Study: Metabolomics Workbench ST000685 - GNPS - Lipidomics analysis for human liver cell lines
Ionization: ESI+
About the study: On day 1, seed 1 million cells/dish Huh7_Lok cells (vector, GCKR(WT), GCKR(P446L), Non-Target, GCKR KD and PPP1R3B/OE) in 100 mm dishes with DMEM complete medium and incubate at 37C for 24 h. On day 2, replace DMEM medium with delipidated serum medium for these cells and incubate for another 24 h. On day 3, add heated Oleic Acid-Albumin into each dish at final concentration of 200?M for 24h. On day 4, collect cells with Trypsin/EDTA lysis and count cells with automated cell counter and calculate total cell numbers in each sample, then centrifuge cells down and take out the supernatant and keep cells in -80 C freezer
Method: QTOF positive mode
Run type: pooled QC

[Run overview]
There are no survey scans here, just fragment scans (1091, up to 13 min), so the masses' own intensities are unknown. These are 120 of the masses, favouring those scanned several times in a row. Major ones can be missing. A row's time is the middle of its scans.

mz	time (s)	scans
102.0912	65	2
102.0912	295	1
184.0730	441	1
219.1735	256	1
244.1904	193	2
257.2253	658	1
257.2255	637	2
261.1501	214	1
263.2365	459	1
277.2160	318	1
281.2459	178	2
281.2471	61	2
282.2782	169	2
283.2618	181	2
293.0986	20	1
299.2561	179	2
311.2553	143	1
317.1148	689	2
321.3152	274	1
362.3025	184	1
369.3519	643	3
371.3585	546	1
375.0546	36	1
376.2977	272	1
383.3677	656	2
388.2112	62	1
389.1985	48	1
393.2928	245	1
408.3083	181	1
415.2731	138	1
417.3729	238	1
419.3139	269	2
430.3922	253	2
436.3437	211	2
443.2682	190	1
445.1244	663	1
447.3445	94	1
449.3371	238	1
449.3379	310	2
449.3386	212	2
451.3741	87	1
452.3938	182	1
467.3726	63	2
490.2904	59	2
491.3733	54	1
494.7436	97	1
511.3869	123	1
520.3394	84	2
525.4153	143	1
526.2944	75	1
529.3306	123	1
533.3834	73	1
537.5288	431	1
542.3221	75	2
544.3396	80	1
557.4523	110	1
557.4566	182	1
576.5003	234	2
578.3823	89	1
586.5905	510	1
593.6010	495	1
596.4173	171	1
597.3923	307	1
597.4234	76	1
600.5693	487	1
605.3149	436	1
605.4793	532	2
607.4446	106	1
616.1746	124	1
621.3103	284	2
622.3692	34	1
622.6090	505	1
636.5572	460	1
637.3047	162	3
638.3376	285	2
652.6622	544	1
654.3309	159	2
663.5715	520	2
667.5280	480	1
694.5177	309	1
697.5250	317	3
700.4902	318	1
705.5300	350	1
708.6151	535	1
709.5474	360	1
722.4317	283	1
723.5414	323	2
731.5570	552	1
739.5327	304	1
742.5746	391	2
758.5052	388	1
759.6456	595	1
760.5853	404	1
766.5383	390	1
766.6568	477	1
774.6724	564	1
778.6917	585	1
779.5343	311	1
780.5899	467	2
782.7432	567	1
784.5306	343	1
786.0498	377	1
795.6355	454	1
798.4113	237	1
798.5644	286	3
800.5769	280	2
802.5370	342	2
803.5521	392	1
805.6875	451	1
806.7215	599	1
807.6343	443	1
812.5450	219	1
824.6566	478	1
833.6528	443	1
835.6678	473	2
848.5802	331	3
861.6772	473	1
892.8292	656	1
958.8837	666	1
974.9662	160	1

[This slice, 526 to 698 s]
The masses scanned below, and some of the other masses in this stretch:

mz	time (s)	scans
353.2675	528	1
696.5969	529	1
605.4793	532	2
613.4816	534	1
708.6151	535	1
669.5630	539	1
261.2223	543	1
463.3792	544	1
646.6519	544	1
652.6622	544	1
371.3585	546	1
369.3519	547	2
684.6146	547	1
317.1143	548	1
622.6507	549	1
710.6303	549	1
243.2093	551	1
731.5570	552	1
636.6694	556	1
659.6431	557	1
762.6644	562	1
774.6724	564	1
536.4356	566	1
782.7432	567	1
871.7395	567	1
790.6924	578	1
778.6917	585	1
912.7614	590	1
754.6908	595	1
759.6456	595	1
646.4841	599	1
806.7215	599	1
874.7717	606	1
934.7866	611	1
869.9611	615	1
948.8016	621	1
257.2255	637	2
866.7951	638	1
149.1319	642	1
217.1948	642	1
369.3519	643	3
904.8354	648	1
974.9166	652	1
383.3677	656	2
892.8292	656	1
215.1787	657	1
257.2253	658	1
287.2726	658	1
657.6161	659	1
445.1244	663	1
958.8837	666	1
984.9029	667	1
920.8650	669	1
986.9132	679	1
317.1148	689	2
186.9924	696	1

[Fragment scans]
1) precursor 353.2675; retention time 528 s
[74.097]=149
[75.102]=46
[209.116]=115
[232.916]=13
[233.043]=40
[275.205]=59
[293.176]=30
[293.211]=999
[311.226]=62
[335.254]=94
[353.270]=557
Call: Best ion formula, uncertain: C21H37O4+.
Peak formulas, by exact mass: 353.270 C21H37O4+ precursor | 293.211 C18H29O3+ | 209.116 C12H17O3+

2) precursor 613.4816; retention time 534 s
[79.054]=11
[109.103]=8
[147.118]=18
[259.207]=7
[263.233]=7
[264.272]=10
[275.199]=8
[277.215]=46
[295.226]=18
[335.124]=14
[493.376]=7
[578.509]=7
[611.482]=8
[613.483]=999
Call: By mass alone: 79.054 C6H7+.

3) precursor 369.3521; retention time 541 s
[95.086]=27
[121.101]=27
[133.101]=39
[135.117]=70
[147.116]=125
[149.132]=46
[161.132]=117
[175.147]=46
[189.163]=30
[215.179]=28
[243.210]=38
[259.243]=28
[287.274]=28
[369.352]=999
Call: The ion is C27H45+. Possibly formed in the source.
Peak formulas, by exact mass: 369.352 C27H45+ precursor | 287.274 C21H35+ | 259.243 C19H31+ | 243.210 C18H27+ | 215.179 C16H23+ | 189.163 C14H21+ | 175.147 C13H19+ | 161.132 C12H17+ | 149.132 C11H17+ | 147.116 C11H15+ | 135.117 C10H15+ | 133.101 C10H13+ | 121.101 C9H13+ | 95.086 C7H11+

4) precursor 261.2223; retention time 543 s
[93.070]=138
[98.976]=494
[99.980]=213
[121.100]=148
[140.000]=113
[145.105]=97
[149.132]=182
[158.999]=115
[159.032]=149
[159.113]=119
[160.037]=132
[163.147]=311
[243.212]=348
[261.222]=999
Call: Mass differences fit H2O to 243.212. By mass alone: 149.132 C11H17+, 93.070 C7H9+.

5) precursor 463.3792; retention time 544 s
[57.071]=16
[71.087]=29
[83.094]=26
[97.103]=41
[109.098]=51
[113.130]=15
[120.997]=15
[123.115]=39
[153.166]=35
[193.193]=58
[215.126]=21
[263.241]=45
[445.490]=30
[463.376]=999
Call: By mass alone: 57.071 C4H9+.

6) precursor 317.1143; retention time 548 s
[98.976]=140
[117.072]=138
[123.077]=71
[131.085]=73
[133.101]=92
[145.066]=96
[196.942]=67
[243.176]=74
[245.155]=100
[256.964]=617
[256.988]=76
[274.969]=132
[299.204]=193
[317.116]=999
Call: By mass alone: 133.101 C10H13+, 131.085 C10H11+.

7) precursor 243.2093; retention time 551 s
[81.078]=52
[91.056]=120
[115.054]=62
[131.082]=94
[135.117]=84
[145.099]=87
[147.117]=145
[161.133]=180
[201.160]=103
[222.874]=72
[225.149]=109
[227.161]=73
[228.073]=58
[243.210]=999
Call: Best ion formula, uncertain: C18H27+. The call may need more than this one scan.

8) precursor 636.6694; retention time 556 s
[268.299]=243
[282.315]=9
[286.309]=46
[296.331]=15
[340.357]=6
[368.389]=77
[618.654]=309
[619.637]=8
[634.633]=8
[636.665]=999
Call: [M+H]+ of C42H85NO2; a weak lead is N-[(2S,3R)-3-hydroxyoctadecan-2-yl]tetracosanamide, CCCCCCCCCCCCCCCCCCCCCCCC(=O)NC(C)C(O)CCCCCCCCCCCCCCC or something close to it.
Peak formulas, by exact mass: 636.665 C42H86NO2+ precursor | 618.654 C42H84NO+ | 368.389 C24H50NO+ | 296.331 C20H42N+ | 286.309 C18H40NO+ | 268.299 C18H38N+

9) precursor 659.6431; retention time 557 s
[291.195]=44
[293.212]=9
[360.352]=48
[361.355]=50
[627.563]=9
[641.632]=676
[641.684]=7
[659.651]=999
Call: Mass differences fit H2O to 641.632. Ranked ion formulas (unconfirmed): C43H83N2O2+ 0.83. Assuming C43H83N2O2+: assigned product ions: 641.632 C43H81N2O+, 361.355 C24H45N2+.

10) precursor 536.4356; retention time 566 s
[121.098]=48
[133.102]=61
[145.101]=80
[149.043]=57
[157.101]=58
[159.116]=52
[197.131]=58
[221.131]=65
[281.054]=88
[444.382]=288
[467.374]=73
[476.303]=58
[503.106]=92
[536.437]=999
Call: By mass alone: 157.101 C12H13+, 145.101 C11H13+, 133.102 C10H13+.

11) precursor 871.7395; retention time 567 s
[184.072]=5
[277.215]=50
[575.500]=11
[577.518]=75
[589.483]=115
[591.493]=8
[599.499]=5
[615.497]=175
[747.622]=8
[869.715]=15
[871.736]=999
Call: Best ion formula, uncertain: C55H99O7+.
Peak formulas, by exact mass: 871.736 C55H99O7+ precursor | 615.497 C39H67O5+ | 591.493 C37H67O5+ | 589.483 C37H65O5+ | 577.518 C37H69O4+ | 575.500 C37H67O4+ | 277.215 C18H29O2+

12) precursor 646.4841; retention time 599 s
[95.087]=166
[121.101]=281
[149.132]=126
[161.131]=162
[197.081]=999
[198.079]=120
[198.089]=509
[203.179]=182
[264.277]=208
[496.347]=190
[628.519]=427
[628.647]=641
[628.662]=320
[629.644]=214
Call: By mass alone: 149.132 C11H17+, 121.101 C9H13+.

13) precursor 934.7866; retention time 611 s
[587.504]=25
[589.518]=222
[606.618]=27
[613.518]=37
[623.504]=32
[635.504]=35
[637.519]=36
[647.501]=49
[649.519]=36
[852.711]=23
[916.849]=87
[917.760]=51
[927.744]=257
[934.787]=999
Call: The ion is C60H104NO6+.
Peak formulas, by exact mass: 934.787 C60H104NO6+ precursor | 917.760 C60H101O6+ | 852.711 C54H94NO6+ | 649.519 C43H69O4+ | 647.501 C43H67O4+ | 637.519 C42H69O4+ | 635.504 C42H67O4+ | 623.504 C41H67O4+ | 613.518 C40H69O4+ | 606.618 C40H80NO2+ | 589.518 C38H69O4+ | 587.504 C38H67O4+

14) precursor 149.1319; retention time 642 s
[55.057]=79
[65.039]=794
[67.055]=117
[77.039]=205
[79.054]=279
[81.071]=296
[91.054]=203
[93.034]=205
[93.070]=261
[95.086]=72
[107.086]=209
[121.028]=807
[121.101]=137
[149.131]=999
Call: The ion is C11H17+.
Peak formulas, by exact mass: 149.131 C11H17+ precursor | 121.101 C9H13+ | 107.086 C8H11+ | 95.086 C7H11+ | 93.070 C7H9+ | 91.054 C7H7+ | 79.054 C6H7+ | 77.039 C6H5+ | 65.039 C5H5+

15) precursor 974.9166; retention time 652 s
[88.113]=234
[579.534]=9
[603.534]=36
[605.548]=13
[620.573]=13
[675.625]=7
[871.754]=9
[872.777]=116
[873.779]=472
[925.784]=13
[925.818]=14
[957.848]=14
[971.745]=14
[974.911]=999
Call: Best ion formula, uncertain: C62H120NO6+. A better scan would help confirm this.

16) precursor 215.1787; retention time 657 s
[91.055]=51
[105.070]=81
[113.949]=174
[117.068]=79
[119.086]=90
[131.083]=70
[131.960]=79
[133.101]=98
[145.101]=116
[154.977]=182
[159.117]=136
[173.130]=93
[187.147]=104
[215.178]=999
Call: Best ion formula, uncertain: C16H23+.
Peak formulas, by exact mass: 215.178 C16H23+ precursor | 187.147 C14H19+ | 159.117 C12H15+ | 145.101 C11H13+ | 133.101 C10H13+ | 119.086 C9H11+ | 105.070 C8H9+ | 91.055 C7H7+

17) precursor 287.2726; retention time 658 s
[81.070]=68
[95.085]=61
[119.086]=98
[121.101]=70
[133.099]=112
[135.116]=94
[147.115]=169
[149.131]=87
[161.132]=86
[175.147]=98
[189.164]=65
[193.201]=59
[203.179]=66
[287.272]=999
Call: The ion is C21H35+.
Peak formulas, by exact mass: 287.272 C21H35+ precursor | 203.179 C15H23+ | 189.164 C14H21+ | 175.147 C13H19+ | 161.132 C12H17+ | 149.131 C11H17+ | 135.116 C10H15+ | 121.101 C9H13+ | 119.086 C9H11+ | 95.085 C7H11+ | 81.070 C6H9+

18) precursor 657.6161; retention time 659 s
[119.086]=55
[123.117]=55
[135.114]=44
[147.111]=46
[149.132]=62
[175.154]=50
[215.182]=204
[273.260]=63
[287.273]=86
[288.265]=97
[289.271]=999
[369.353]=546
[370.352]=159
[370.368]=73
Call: By mass alone: 149.132 C11H17+, 123.117 C9H15+, 119.086 C9H11+.

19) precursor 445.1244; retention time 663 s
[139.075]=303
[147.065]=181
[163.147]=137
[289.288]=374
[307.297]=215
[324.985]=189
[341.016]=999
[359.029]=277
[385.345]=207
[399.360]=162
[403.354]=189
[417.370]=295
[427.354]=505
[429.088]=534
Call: Not annotated.

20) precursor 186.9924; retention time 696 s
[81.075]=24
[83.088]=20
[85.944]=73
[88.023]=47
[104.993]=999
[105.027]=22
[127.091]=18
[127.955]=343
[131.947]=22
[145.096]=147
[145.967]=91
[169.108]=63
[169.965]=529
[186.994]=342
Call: Mass differences fit NH3 to 169.965.

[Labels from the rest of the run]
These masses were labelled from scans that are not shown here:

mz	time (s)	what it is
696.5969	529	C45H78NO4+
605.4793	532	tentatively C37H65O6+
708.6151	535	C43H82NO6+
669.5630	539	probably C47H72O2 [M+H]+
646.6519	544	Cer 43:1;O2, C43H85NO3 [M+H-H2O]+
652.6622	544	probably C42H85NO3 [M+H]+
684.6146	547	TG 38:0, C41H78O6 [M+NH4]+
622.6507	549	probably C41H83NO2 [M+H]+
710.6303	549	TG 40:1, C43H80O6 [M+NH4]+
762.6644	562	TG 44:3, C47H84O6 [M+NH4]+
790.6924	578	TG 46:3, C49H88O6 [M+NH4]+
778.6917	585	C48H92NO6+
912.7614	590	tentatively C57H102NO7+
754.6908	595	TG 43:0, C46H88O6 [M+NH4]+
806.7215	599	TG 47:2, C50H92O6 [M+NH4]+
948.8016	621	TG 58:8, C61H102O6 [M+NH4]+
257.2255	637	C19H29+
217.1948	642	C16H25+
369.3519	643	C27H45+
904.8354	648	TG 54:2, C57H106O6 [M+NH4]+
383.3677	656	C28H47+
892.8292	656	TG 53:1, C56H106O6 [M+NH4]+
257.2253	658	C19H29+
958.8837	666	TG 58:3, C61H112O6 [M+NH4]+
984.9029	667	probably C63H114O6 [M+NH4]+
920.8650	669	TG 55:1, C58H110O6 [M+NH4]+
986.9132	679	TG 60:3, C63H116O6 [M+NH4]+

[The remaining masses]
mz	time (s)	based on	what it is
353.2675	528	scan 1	tentatively C21H37O4+
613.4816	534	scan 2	unknown
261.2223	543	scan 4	unknown
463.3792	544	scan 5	unknown
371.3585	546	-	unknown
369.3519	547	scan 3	C27H45+
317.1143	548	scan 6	unknown
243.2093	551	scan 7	tentatively C18H27+
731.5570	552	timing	probably [M+K]+ of the molecule that gives 710.6303 (TG 40:1)
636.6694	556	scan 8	tentatively N-[(2S,3R)-3-hydroxyoctadecan-2-yl]tetracosanamide or an isomer, C42H85NO2 [M+H]+
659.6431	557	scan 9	unknown
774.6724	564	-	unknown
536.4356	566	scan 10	unknown
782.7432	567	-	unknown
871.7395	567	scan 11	tentatively C55H99O7+
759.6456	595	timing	probably [M+Na]+ of the molecule that gives 754.6908 (TG 43:0)
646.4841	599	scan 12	unknown
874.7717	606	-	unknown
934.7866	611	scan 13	C60H104NO6+
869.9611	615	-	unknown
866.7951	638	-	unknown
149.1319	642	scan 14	C11H17+
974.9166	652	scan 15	tentatively C62H120NO6+
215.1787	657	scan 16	tentatively C16H23+
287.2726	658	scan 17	C21H35+
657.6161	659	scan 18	unknown
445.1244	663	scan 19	unknown
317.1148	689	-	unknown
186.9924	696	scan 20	unknown

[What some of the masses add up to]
- At 549 s, 2 masses probably come from one molecule, TG 40:1 (C43H80O6): 710.6303 [M+NH4]+ and 731.5570 [M+K]+.
- At 595 s, 2 masses probably come from one molecule, TG 43:0 (C46H88O6): 754.6908 [M+NH4]+ and 759.6456 [M+Na]+.